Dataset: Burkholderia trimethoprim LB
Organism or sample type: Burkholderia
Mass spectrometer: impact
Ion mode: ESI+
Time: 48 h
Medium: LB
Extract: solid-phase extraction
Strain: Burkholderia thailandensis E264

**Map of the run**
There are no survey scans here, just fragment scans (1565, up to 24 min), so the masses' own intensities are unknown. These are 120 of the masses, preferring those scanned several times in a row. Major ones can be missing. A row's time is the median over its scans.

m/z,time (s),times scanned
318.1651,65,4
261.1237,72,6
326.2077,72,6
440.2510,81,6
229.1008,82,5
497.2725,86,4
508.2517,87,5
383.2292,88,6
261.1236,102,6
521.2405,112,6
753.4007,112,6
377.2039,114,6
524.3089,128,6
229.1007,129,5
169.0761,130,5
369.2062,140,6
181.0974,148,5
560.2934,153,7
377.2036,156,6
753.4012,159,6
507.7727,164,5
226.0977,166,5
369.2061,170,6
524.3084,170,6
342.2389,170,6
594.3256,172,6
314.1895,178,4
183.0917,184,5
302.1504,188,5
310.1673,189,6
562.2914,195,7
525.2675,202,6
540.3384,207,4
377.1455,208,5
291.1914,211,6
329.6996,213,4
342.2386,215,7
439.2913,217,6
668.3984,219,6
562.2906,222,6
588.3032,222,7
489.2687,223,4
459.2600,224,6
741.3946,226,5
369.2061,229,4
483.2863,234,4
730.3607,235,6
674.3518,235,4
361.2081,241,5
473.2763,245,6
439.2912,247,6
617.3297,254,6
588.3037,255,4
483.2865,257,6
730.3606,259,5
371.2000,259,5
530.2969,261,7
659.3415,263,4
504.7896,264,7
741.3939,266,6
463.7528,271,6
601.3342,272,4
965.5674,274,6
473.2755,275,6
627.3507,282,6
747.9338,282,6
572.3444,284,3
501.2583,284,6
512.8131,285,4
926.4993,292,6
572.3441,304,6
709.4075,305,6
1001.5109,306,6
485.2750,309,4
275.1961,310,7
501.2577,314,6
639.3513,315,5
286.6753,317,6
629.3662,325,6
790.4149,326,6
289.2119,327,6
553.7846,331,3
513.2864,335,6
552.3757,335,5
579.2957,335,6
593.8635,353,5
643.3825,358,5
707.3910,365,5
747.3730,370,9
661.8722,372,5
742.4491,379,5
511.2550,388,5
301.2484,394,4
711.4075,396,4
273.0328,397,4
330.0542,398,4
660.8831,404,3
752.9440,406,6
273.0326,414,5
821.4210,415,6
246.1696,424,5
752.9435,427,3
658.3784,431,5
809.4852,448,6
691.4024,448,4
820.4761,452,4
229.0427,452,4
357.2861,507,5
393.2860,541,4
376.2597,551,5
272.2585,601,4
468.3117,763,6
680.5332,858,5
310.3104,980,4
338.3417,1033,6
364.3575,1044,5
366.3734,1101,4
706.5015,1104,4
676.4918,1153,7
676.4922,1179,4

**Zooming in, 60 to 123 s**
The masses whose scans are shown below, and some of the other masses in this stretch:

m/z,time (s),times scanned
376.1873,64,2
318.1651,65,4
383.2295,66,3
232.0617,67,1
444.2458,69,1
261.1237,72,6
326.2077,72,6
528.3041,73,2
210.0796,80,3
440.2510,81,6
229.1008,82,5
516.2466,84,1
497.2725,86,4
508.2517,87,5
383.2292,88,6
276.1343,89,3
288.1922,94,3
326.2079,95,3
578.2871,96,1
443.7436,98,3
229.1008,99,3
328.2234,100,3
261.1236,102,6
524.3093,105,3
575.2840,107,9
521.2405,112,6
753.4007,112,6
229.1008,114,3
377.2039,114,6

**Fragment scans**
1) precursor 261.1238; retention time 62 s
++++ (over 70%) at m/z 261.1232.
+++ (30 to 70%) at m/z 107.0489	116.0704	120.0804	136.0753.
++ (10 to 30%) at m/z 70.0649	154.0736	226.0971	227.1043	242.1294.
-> cyclo(tyrosyl-prolyl), O=C1NC(Cc2ccc(O)cc2)C(=O)N2CCCC12 or a close isomer (C14H16N2O3, [M+H]+).
Assigned peaks: 154.0736 C7H10N2O2+•; 136.0753 C8H10NO+; 116.0704 C5H10NO2+; 107.0489 C7H7O+; 70.0649 C4H8N+

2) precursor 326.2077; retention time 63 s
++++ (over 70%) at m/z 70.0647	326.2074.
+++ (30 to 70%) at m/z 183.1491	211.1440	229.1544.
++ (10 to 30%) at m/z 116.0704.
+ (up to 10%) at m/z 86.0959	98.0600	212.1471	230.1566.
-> Likely formula C16H27N3O4 ([M+H]+, ion C16H28N3O4+).
Structure candidates for C16H27N3O4 [M+H]+, most likely first: Pro-Ile-Pro, CCC(C)C(NC(=O)C1CCCN1)C(=O)N1CCCC1C(=O)O, p=0.11; Ile-Pro-Pro, CCC(C)C(N)C(=O)N1CCCC1C(=O)N1CCCC1C(=O)O, p=0.08; Pro-Leu-Pro, CC(C)CC(NC(=O)C1CCCN1)C(=O)N1CCCC1C(=O)O, p=0.07; not listed, p=0.74
Assigned peaks: 326.2074 precursor; 229.1544 C11H21N2O3+; 211.1440 C11H19N2O2+; 116.0704 C5H10NO2+; 98.0600 C5H8NO+; 86.0959 C5H12N+; 70.0647 C4H8N+

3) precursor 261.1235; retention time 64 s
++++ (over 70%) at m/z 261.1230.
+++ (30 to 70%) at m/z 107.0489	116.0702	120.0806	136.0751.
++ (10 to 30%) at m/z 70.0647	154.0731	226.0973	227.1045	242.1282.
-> cyclo(tyrosyl-prolyl), O=C1NC(Cc2ccc(O)cc2)C(=O)N2CCCC12 or a close isomer (C14H16N2O3, [M+H]+).
Assigned peaks: 154.0731 C7H10N2O2+•; 136.0751 C8H10NO+; 116.0702 C5H10NO2+; 107.0489 C7H7O+; 70.0647 C4H8N+

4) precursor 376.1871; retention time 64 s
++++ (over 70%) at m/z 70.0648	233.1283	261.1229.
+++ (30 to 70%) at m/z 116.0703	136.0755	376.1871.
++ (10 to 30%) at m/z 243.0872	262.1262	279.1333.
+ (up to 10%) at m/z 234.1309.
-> Likely formula C19H25N3O5 ([M+H]+, ion C19H26N3O5+).
Structure candidates for C19H25N3O5 [M+H]+, most likely first: Pro-Tyr-Pro, O=C(NC(Cc1ccc(O)cc1)C(=O)N1CCCC1C(=O)O)C1CCCN1, p=0.46; Tyr-Pro-Pro, NC(Cc1ccc(O)cc1)C(=O)N1CCCC1C(=O)N1CCCC1C(=O)O, p=0.06; not listed, p=0.48
Assigned peaks: 376.1871 precursor; 279.1333 C14H19N2O4+; 261.1229 C14H17N2O3+; 243.0872 C14H13NO3+•; 233.1283 C13H17N2O2+; 136.0755 C8H10NO+; 116.0703 C5H10NO2+; 70.0648 C4H8N+

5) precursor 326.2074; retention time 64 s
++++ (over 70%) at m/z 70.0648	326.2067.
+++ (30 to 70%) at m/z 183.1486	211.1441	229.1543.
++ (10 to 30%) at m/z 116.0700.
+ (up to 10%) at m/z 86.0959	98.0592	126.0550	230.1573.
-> Likely formula C16H27N3O4 ([M+H]+, ion C16H28N3O4+).
Structure candidates for C16H27N3O4 [M+H]+, most likely first: Pro-Ile-Pro, CCC(C)C(NC(=O)C1CCCN1)C(=O)N1CCCC1C(=O)O, p=0.11; Ile-Pro-Pro, CCC(C)C(N)C(=O)N1CCCC1C(=O)N1CCCC1C(=O)O, p=0.08; Pro-Leu-Pro, CC(C)CC(NC(=O)C1CCCN1)C(=O)N1CCCC1C(=O)O, p=0.07; not listed, p=0.74
Assigned peaks: 326.2067 precursor; 229.1543 C11H21N2O3+; 211.1441 C11H19N2O2+; 126.0550 C6H8NO2+; 116.0700 C5H10NO2+; 98.0592 C5H8NO+; 86.0959 C5H12N+; 70.0648 C4H8N+

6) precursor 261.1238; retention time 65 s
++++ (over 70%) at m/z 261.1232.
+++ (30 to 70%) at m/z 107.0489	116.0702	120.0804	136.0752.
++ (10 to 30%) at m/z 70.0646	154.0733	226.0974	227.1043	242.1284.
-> cyclo(tyrosyl-prolyl), O=C1NC(Cc2ccc(O)cc2)C(=O)N2CCCC12 or a close isomer (C14H16N2O3, [M+H]+). Likely class: Carboxylic acids and derivatives.
Assigned peaks: 261.1232 precursor; 154.0733 C7H10N2O2+•; 136.0752 C8H10NO+; 116.0702 C5H10NO2+; 107.0489 C7H7O+; 70.0646 C4H8N+

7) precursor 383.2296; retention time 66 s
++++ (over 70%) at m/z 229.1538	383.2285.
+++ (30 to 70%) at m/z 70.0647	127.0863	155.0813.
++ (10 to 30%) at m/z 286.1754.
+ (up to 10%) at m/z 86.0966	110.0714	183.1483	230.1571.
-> Likely formula C18H30N4O5 ([M+H]+, ion C18H31N4O5+).
Structure candidates for C18H30N4O5 [M+H]+, most likely first: CCC(C)C(NC(=O)C1CCCN1C(=O)CNC(=O)C1CCCN1)C(=O)O (in silico), p=0.13; CC(C)CC(NC(=O)C1CCCN1C(=O)CNC(=O)C1CCCN1)C(=O)O (in silico), p=0.05; not listed, p=0.82
Assigned peaks: 383.2285 precursor; 286.1754 C13H24N3O4+; 229.1538 C11H21N2O3+; 155.0813 C7H11N2O2+; 127.0863 C6H11N2O+; 110.0714 C5H8N3+; 86.0966 C5H12N+; 70.0647 C4H8N+

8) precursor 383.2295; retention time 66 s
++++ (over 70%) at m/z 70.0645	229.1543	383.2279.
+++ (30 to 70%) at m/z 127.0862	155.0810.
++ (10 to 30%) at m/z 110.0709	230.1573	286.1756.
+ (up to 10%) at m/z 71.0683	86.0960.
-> Likely formula C18H30N4O5 ([M+H]+, ion C18H31N4O5+). Likely class: Polypeptides.
Structure candidates for C18H30N4O5 [M+H]+, most likely first: CCC(C)C(NC(=O)C1CCCN1C(=O)CNC(=O)C1CCCN1)C(=O)O (in silico), p=0.13; CC(C)CC(NC(=O)C1CCCN1C(=O)CNC(=O)C1CCCN1)C(=O)O (in silico), p=0.05; not listed, p=0.82
Assigned peaks: 383.2279 precursor; 286.1756 C13H24N3O4+; 229.1543 C11H21N2O3+; 155.0810 C7H11N2O2+; 127.0862 C6H11N2O+; 110.0709 C5H8N3+; 86.0960 C5H12N+; 70.0645 C4H8N+

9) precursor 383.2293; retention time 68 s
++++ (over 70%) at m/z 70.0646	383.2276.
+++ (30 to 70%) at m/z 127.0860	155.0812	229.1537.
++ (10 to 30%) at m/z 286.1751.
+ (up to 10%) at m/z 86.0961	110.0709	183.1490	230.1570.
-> Likely formula C18H30N4O5 ([M+H]+, ion C18H31N4O5+).
Structure candidates for C18H30N4O5 [M+H]+, most likely first: CCC(C)C(NC(=O)C1CCCN1C(=O)CNC(=O)C1CCCN1)C(=O)O (in silico), p=0.13; CC(C)CC(NC(=O)C1CCCN1C(=O)CNC(=O)C1CCCN1)C(=O)O (in silico), p=0.05; not listed, p=0.82
Assigned peaks: 383.2276 precursor; 286.1751 C13H24N3O4+; 229.1537 C11H21N2O3+; 155.0812 C7H11N2O2+; 127.0860 C6H11N2O+; 110.0709 C5H8N3+; 86.0961 C5H12N+; 70.0646 C4H8N+

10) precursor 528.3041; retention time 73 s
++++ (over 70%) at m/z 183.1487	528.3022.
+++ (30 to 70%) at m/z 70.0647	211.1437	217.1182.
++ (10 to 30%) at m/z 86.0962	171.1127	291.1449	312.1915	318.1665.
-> Likely formula C24H41N5O8 ([M+H]+, ion C24H42N5O8+).
Structure candidates for C24H41N5O8 [M+H]+, most likely first: CCC(C)C(NC(=O)C1CCCN1)C(=O)NC(C(=O)N1CCCC1C(=O)NC(C(=O)O)C(C)O)C(C)O (in silico), p=0.07; CC(C)CC(NC(=O)C1CCCN1)C(=O)NC(C(=O)N1CCCC1C(=O)NC(C(=O)O)C(C)O)C(C)O (in silico), p=0.03; not listed, p=0.90
Assigned peaks: 528.3022 precursor; 312.1915 C15H26N3O4+; 291.1449 C14H19N4O3+; 217.1182 C9H17N2O4+; 211.1437 C11H19N2O2+; 171.1127 C8H15N2O2+; 86.0962 C5H12N+; 70.0647 C4H8N+

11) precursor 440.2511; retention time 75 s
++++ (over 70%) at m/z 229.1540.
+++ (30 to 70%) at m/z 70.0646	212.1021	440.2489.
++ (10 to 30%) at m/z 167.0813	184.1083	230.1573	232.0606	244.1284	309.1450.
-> Likely formula C20H33N5O6 ([M+H]+, ion C20H34N5O6+).
Assigned peaks: 440.2489 precursor; 309.1450 C15H21N2O5+; 244.1284 C10H18N3O4+; 229.1540 C11H21N2O3+; 212.1021 C9H14N3O3+; 184.1083 C8H14N3O2+; 167.0813 C8H11N2O2+; 70.0646 C4H8N+

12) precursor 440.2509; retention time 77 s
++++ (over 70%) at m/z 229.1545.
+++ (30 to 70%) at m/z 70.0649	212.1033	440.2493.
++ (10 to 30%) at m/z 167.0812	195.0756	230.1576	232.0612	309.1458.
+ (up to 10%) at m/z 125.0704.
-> Likely formula C20H33N5O6 ([M+H]+, ion C20H34N5O6+).
Assigned peaks: 440.2493 precursor; 309.1458 C18H19N3O2+•; 229.1545 C11H21N2O3+; 195.0756 C9H11N2O3+; 167.0812 C8H11N2O2+; 125.0704 C6H9N2O+; 70.0649 C4H8N+

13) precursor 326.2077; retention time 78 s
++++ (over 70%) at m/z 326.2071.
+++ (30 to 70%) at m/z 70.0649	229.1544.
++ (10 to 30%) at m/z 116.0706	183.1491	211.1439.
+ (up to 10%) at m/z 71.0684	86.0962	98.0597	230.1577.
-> Likely formula C16H27N3O4 ([M+H]+, ion C16H28N3O4+).
Structure candidates for C16H27N3O4 [M+H]+, most likely first: Pro-Ile-Pro, CCC(C)C(NC(=O)C1CCCN1)C(=O)N1CCCC1C(=O)O, p=0.11; Ile-Pro-Pro, CCC(C)C(N)C(=O)N1CCCC1C(=O)N1CCCC1C(=O)O, p=0.08; Pro-Leu-Pro, CC(C)CC(NC(=O)C1CCCN1)C(=O)N1CCCC1C(=O)O, p=0.07; not listed, p=0.74
Assigned peaks: 326.2071 precursor; 229.1544 C11H21N2O3+; 211.1439 C11H19N2O2+; 116.0706 C5H10NO2+; 98.0597 C5H8NO+; 86.0962 C5H12N+; 70.0649 C4H8N+

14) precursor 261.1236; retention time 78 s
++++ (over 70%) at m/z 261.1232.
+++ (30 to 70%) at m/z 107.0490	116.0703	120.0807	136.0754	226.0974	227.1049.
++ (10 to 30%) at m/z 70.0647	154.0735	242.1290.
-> cyclo(tyrosyl-prolyl), O=C1NC(Cc2ccc(O)cc2)C(=O)N2CCCC12 or a close isomer (C14H16N2O3, [M+H]+).
Assigned peaks: 261.1232 precursor; 154.0735 C7H10N2O2+•; 136.0754 C8H10NO+; 116.0703 C5H10NO2+; 107.0490 C7H7O+; 70.0647 C4H8N+

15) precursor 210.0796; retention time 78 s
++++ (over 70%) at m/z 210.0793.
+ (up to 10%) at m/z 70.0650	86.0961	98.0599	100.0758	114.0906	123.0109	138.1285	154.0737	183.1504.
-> Best structure, with high confidence: 3[N-Morpholino]propane sulfonic acid, O=S(=O)(O)CCCN1CCOCC1 (C7H15NO4S, [M+H]+).
Structure candidates for C7H15NO4S [M+H]+, most likely first: 3[N-Morpholino]propane sulfonic acid, O=S(=O)(O)CCCN1CCOCC1, p=0.93; not listed, p=0.07
Assigned peaks: 210.0793 precursor; 123.0109 C3H7O3S+; 114.0906 C6H12NO+; 100.0758 C5H10NO+ methylene-morpholinium; 98.0599 C5H8NO+; 86.0961 C5H12N+; 70.0650 C4H8N+

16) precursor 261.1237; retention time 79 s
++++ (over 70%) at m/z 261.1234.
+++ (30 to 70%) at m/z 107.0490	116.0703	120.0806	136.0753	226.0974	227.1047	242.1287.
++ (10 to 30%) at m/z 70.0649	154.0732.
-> cyclo(tyrosyl-prolyl), O=C1NC(Cc2ccc(O)cc2)C(=O)N2CCCC12 or a close isomer (C14H16N2O3, [M+H]+). Likely class: Carboxylic acids and derivatives.
Structure candidates for C14H16N2O3 [M+H]+, most likely first: cyclo(tyrosyl-prolyl), O=C1NC(Cc2ccc(O)cc2)C(=O)N2CCCC12, p=0.37; O=C1NC2CCCN(C2=O)C1Cc1ccc(O)cc1, p=0.03; not listed, p=0.60
Assigned peaks: 261.1234 precursor; 154.0732 C7H10N2O2+•; 136.0753 C8H10NO+; 116.0703 C5H10NO2+; 107.0490 C7H7O+; 70.0649 C4H8N+

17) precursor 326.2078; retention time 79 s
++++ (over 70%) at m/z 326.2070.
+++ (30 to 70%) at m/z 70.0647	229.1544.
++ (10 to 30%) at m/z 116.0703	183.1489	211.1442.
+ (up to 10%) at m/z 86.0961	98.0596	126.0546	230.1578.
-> Likely formula C16H27N3O4 ([M+H]+, ion C16H28N3O4+).
Structure candidates for C16H27N3O4 [M+H]+, most likely first: Pro-Ile-Pro, CCC(C)C(NC(=O)C1CCCN1)C(=O)N1CCCC1C(=O)O, p=0.11; Ile-Pro-Pro, CCC(C)C(N)C(=O)N1CCCC1C(=O)N1CCCC1C(=O)O, p=0.08; Pro-Leu-Pro, CC(C)CC(NC(=O)C1CCCN1)C(=O)N1CCCC1C(=O)O, p=0.07; not listed, p=0.74
Assigned peaks: 326.2070 precursor; 229.1544 C11H21N2O3+; 211.1442 C11H19N2O2+; 126.0546 C6H8NO2+; 116.0703 C5H10NO2+; 98.0596 C5H8NO+; 86.0961 C5H12N+; 70.0647 C4H8N+

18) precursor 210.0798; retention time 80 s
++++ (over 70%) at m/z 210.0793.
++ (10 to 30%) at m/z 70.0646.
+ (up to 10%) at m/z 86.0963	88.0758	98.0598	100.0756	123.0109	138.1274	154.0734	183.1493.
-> Best structure, with high confidence: 3[N-Morpholino]propane sulfonic acid, O=S(=O)(O)CCCN1CCOCC1 (C7H15NO4S, [M+H]+).
Structure candidates for C7H15NO4S [M+H]+, most likely first: 3[N-Morpholino]propane sulfonic acid, O=S(=O)(O)CCCN1CCOCC1, p=0.93; not listed, p=0.07
Assigned peaks: 210.0793 precursor; 123.0109 C3H7O3S+; 100.0756 C5H10NO+ methylene-morpholinium; 98.0598 C5H8NO+; 88.0758 C4H10NO+; 86.0963 C5H12N+; 70.0646 C4H8N+

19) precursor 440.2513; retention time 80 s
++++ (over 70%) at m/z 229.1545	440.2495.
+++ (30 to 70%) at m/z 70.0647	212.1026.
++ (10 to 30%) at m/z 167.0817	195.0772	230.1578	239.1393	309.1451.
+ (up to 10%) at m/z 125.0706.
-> Likely formula C20H33N5O6 ([M+H]+, ion C20H34N5O6+).
Assigned peaks: 440.2495 precursor; 309.1451 C18H19N3O2+•; 239.1393 C12H19N2O3+; 229.1545 C11H21N2O3+; 212.1026 C9H14N3O3+; 167.0817 C8H11N2O2+; 125.0706 C6H9N2O+; 70.0647 C4H8N+

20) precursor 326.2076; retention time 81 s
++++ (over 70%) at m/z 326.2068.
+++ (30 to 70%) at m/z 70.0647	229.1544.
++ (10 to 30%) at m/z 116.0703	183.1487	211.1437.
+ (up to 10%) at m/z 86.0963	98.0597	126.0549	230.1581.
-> Likely formula C16H27N3O4 ([M+H]+, ion C16H28N3O4+).
Structure candidates for C16H27N3O4 [M+H]+, most likely first: Pro-Ile-Pro, CCC(C)C(NC(=O)C1CCCN1)C(=O)N1CCCC1C(=O)O, p=0.11; Ile-Pro-Pro, CCC(C)C(N)C(=O)N1CCCC1C(=O)N1CCCC1C(=O)O, p=0.08; Pro-Leu-Pro, CC(C)CC(NC(=O)C1CCCN1)C(=O)N1CCCC1C(=O)O, p=0.07; not listed, p=0.74
Assigned peaks: 326.2068 precursor; 229.1544 C11H21N2O3+; 211.1437 C11H19N2O2+; 126.0549 C6H8NO2+; 116.0703 C5H10NO2+; 98.0597 C5H8NO+; 86.0963 C5H12N+; 70.0647 C4H8N+

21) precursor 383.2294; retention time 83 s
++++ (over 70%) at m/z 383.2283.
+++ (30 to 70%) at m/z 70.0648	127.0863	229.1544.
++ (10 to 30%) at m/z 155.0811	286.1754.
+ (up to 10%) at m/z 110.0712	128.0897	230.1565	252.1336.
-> Likely formula C18H30N4O5 ([M+H]+, ion C18H31N4O5+). Likely class: Polypeptides.
Structure candidates for C18H30N4O5 [M+H]+, most likely first: CCC(C)C(NC(=O)C1CCCN1C(=O)CNC(=O)C1CCCN1)C(=O)O (in silico), p=0.13; CC(C)CC(NC(=O)C1CCCN1C(=O)CNC(=O)C1CCCN1)C(=O)O (in silico), p=0.05; not listed, p=0.82
Assigned peaks: 383.2283 precursor; 286.1754 C13H24N3O4+; 252.1336 C12H18N3O3+; 229.1544 C11H21N2O3+; 155.0811 C7H11N2O2+; 127.0863 C6H11N2O+; 110.0712 C5H8N3+; 70.0648 C4H8N+

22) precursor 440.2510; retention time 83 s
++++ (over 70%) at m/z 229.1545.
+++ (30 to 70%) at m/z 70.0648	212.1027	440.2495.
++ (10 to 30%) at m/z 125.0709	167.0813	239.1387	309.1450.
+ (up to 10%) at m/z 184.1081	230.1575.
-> Likely formula C20H33N5O6 ([M+H]+, ion C20H34N5O6+).
Assigned peaks: 440.2495 precursor; 309.1450 C15H21N2O5+; 239.1387 C12H19N2O3+; 229.1545 C11H21N2O3+; 212.1027 C9H14N3O3+; 184.1081 C8H14N3O2+; 167.0813 C8H11N2O2+; 125.0709 C6H9N2O+; 70.0648 C4H8N+

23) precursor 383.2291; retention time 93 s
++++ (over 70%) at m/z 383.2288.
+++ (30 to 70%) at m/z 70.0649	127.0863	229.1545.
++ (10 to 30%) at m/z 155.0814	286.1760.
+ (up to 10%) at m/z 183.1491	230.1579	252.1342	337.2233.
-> Likely formula C18H30N4O5 ([M+H]+, ion C18H31N4O5+).
Structure candidates for C18H30N4O5 [M+H]+, most likely first: CCC(C)C(NC(=O)C1CCCN1C(=O)CNC(=O)C1CCCN1)C(=O)O (in silico), p=0.13; CC(C)CC(NC(=O)C1CCCN1C(=O)CNC(=O)C1CCCN1)C(=O)O (in silico), p=0.05; not listed, p=0.82
Assigned peaks: 383.2288 precursor; 337.2233 C17H29N4O3+; 286.1760 C13H24N3O4+; 252.1342 C12H18N3O3+; 229.1545 C11H21N2O3+; 155.0814 C7H11N2O2+; 127.0863 C6H11N2O+; 70.0649 C4H8N+

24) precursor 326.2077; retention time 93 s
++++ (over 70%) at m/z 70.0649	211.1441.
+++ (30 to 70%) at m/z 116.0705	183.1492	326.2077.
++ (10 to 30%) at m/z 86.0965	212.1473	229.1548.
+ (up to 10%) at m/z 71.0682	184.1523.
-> Likely formula C16H27N3O4 ([M+H]+, ion C16H28N3O4+).
Structure candidates for C16H27N3O4 [M+H]+, most likely first: Pro-Leu-Pro, CC(C)CC(NC(=O)C1CCCN1)C(=O)N1CCCC1C(=O)O, p=0.21; Pro-Ile-Pro, CCC(C)C(NC(=O)C1CCCN1)C(=O)N1CCCC1C(=O)O, p=0.18; not listed, p=0.61
Assigned peaks: 326.2077 precursor; 229.1548 C11H21N2O3+; 211.1441 C11H19N2O2+; 116.0705 C5H10NO2+; 86.0965 C5H12N+; 70.0649 C4H8N+

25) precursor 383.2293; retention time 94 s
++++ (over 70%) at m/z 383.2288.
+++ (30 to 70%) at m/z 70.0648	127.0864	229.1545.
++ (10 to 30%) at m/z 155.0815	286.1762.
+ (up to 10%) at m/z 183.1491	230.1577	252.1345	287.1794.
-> Likely formula C18H30N4O5 ([M+H]+, ion C18H31N4O5+). Likely class: Polypeptides.
Structure candidates for C18H30N4O5 [M+H]+, most likely first: CCC(C)C(NC(=O)C1CCCN1C(=O)CNC(=O)C1CCCN1)C(=O)O (in silico), p=0.13; CC(C)CC(NC(=O)C1CCCN1C(=O)CNC(=O)C1CCCN1)C(=O)O (in silico), p=0.05; not listed, p=0.82
Assigned peaks: 383.2288 precursor; 286.1762 C13H24N3O4+; 229.1545 C11H21N2O3+; 155.0815 C7H11N2O2+; 127.0864 C6H11N2O+; 70.0648 C4H8N+

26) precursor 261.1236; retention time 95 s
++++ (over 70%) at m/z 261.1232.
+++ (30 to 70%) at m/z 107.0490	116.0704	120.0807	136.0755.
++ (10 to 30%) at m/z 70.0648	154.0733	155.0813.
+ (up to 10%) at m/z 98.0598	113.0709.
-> Formula C14H16N2O3, ion [M+H]+. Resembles cyclo(tyrosyl-prolyl) (O=C1C(Cc2ccc(O)cc2)N=C(O)C2CCCN12) but not peak for peak; possibly an isomer.
Assigned peaks: 261.1232 precursor; 155.0813 C7H11N2O2+; 154.0733 C7H10N2O2+•; 136.0755 C8H10NO+; 113.0709 C5H9N2O+; 107.0490 C7H7O+; 98.0598 C5H8NO+; 70.0648 C4H8N+

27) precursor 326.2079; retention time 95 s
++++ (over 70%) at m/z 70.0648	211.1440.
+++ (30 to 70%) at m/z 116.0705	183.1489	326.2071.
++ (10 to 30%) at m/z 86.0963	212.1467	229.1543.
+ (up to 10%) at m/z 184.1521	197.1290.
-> Likely formula C16H27N3O4 ([M+H]+, ion C16H28N3O4+).
Structure candidates for C16H27N3O4 [M+H]+, most likely first: Pro-Leu-Pro, CC(C)CC(NC(=O)C1CCCN1)C(=O)N1CCCC1C(=O)O, p=0.21; Pro-Ile-Pro, CCC(C)C(NC(=O)C1CCCN1)C(=O)N1CCCC1C(=O)O, p=0.18; not listed, p=0.61
Assigned peaks: 326.2071 precursor; 229.1543 C11H21N2O3+; 211.1440 C11H19N2O2+; 116.0705 C5H10NO2+; 86.0963 C5H12N+; 70.0648 C4H8N+

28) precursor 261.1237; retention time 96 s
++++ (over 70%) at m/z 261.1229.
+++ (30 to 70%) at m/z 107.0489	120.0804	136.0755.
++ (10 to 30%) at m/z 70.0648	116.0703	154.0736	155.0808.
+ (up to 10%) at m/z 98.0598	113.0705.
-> C14H16N2O3, [M+H]+: cyclo(tyrosyl-prolyl) or an isomer (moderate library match). O=C1C(Cc2ccc(O)cc2)N=C(O)C2CCCN12.
Assigned peaks: 261.1229 precursor; 155.0808 C7H11N2O2+; 154.0736 C7H10N2O2+•; 136.0755 C8H10NO+; 113.0705 C5H9N2O+; 107.0489 C7H7O+; 98.0598 C5H8NO+; 70.0648 C4H8N+

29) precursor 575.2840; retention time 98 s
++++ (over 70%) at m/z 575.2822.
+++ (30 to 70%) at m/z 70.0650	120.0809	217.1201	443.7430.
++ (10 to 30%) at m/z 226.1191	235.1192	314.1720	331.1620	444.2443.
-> Likely formula C27H38N6O8 ([M+H]+, ion C27H39N6O8+).
Structure candidates for C27H38N6O8 [M+H]+, most likely first: NC(=O)CCC(NC(=O)C1CCCN1C(=O)C1CCCN1C(=O)C(N)Cc1ccccc1)C(=O)NC(CO)C(=O)O, p=0.49; not listed, p=0.51
Assigned peaks: 575.2822 precursor; 444.2443 C19H34N5O7+; 235.1192 C11H15N4O2+; 226.1191 C12H18O4+•; 217.1201 C12H15N3O+•; 70.0650 C4H8N+

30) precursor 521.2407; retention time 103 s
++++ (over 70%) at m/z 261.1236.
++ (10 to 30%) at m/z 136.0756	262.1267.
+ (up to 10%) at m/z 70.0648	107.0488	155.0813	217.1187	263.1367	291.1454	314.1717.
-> The ion is C28H33N4O6+.
Assigned peaks: 261.1236 C14H17N2O3+; 136.0756 C8H10NO+; 70.0648 C4H8N+

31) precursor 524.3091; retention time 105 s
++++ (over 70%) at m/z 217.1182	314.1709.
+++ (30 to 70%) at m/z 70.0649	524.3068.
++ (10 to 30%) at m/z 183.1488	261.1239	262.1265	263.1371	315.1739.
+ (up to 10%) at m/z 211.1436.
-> Likely formula C25H41N5O7 ([M+H]+, ion C25H42N5O7+).
Structure candidates for C25H41N5O7 [M+H]+, most likely first: CCC(C)C(NC(=O)C1CCCN1)C(=O)N1CCCC1C(=O)N1CCCC1C(=O)NC(C(=O)O)C(C)O (in silico), p=0.13; not listed, p=0.87
Assigned peaks: 524.3068 precursor; 314.1709 C14H24N3O5+; 217.1182 C9H17N2O4+; 211.1436 C11H19N2O2+; 70.0649 C4H8N+

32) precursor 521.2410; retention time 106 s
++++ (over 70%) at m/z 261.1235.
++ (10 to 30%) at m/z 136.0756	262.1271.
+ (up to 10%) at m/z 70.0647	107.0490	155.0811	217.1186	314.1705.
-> The ion is C28H33N4O6+.
Assigned peaks: 314.1705 C14H24N3O5+; 261.1235 C14H17N2O3+; 217.1186 C9H17N2O4+; 155.0811 C7H11N2O2+; 136.0756 C8H10NO+; 70.0647 C4H8N+

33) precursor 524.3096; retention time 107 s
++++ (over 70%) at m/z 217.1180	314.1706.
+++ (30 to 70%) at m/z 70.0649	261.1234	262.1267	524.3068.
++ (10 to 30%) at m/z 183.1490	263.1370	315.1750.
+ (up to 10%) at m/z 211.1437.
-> Likely formula C25H41N5O7 ([M+H]+, ion C25H42N5O7+).
Structure candidates for C25H41N5O7 [M+H]+, most likely first: CCC(C)C(NC(=O)C1CCCN1)C(=O)N1CCCC1C(=O)N1CCCC1C(=O)NC(C(=O)O)C(C)O (in silico), p=0.13; not listed, p=0.87
Assigned peaks: 524.3068 precursor; 314.1706 C14H24N3O5+; 263.1370 C12H17N5O2+•; 261.1234 C14H17N2O3+; 217.1180 C9H17N2O4+; 211.1437 C11H19N2O2+; 70.0649 C4H8N+

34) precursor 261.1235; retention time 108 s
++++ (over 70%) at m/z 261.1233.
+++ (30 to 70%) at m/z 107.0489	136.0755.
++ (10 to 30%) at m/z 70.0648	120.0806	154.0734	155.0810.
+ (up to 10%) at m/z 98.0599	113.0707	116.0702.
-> [M+H]+ of cyclo(tyrosyl-prolyl) (C14H16N2O3); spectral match. O=C1C(Cc2ccc(O)cc2)N=C(O)C2CCCN12.
Assigned peaks: 261.1233 precursor; 155.0810 C7H11N2O2+; 154.0734 C7H10N2O2+•; 136.0755 C8H10NO+ tyrosine immonium; 113.0707 C5H9N2O+; 107.0489 C7H7O+ hydroxybenzyl; 98.0599 C5H8NO+; 70.0648 C4H8N+ pyrrolinium (proline/pyrrolidine immonium)

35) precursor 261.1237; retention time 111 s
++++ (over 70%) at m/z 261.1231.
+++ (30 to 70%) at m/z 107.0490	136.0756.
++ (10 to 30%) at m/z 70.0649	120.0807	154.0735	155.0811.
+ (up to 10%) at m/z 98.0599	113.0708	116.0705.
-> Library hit: cyclo(tyrosyl-prolyl); C14H16N2O3; [M+H]+; O=C1C(Cc2ccc(O)cc2)N=C(O)C2CCCN12. A positional isomer or stereoisomer could give the same spectrum.
Assigned peaks: 261.1231 precursor; 155.0811 C7H11N2O2+; 154.0735 C7H10N2O2+•; 136.0756 C8H10NO+ tyrosine immonium; 113.0708 C5H9N2O+; 107.0490 C7H7O+ hydroxybenzyl; 98.0599 C5H8NO+; 70.0649 C4H8N+ pyrrolinium (proline/pyrrolidine immonium)

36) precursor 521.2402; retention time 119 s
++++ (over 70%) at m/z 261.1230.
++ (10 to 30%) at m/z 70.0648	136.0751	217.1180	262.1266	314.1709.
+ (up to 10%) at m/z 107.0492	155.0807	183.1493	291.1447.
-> The ion is C28H33N4O6+. Likely class: Carboxylic acids and derivatives.
Assigned peaks: 314.1709 C14H24N3O5+; 291.1447 C14H19N4O3+; 261.1230 C14H17N2O3+; 217.1180 C9H17N2O4+; 155.0807 C7H11N2O2+; 136.0751 C8H10NO+; 70.0648 C4H8N+

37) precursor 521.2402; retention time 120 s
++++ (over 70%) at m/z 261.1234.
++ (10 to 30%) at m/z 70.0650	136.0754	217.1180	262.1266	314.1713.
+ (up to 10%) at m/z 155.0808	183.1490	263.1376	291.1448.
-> The ion is C28H33N4O6+.
Assigned peaks: 291.1448 C14H19N4O3+; 261.1234 C14H17N2O3+; 217.1180 C9H17N2O4+; 155.0808 C7H11N2O2+; 136.0754 C8H10NO+; 70.0650 C4H8N+

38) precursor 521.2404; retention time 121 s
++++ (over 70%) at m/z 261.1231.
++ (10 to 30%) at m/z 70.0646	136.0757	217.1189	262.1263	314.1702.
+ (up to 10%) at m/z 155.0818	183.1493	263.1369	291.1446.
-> The ion is C28H33N4O6+.
Assigned peaks: 314.1702 C14H24N3O5+; 291.1446 C14H19N4O3+; 261.1231 C14H17N2O3+; 136.0757 C8H10NO+; 70.0646 C4H8N+

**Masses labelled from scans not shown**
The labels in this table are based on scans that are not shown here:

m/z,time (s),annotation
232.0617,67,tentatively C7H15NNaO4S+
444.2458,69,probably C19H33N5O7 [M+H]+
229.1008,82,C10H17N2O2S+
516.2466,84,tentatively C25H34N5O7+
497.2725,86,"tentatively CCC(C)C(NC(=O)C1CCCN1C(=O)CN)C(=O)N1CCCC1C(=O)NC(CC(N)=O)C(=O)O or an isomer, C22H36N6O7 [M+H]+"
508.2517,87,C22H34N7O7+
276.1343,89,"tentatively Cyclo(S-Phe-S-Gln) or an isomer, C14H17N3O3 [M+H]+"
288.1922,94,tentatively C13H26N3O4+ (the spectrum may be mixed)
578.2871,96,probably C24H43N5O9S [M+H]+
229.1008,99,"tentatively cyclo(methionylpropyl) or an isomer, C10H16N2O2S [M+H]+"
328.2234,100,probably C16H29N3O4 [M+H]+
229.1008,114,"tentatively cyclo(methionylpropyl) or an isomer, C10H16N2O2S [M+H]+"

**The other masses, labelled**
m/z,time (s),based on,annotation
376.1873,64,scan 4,probably C19H25N3O5 [M+H]+
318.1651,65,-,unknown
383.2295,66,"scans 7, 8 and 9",probably C18H30N4O5 [M+H]+
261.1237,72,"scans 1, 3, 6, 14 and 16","cyclo(tyrosyl-prolyl) or an isomer, C14H16N2O3 [M+H]+"
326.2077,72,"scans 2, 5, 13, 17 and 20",probably C16H27N3O4 [M+H]+
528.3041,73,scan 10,probably C24H41N5O8 [M+H]+
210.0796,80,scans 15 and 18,"3[N-Morpholino]propane sulfonic acid, C7H15NO4S [M+H]+, usually a lab contaminant"
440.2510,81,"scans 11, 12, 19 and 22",probably C20H33N5O6 [M+H]+
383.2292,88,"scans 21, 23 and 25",probably C18H30N4O5 [M+H]+
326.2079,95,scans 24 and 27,probably C16H27N3O4 [M+H]+
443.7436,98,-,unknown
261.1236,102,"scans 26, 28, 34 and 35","putatively cyclo(tyrosyl-prolyl), C14H16N2O3 [M+H]+"
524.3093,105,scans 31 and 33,probably C25H41N5O7 [M+H]+
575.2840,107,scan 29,probably C27H38N6O8 [M+H]+
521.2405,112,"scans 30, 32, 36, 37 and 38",C28H33N4O6+
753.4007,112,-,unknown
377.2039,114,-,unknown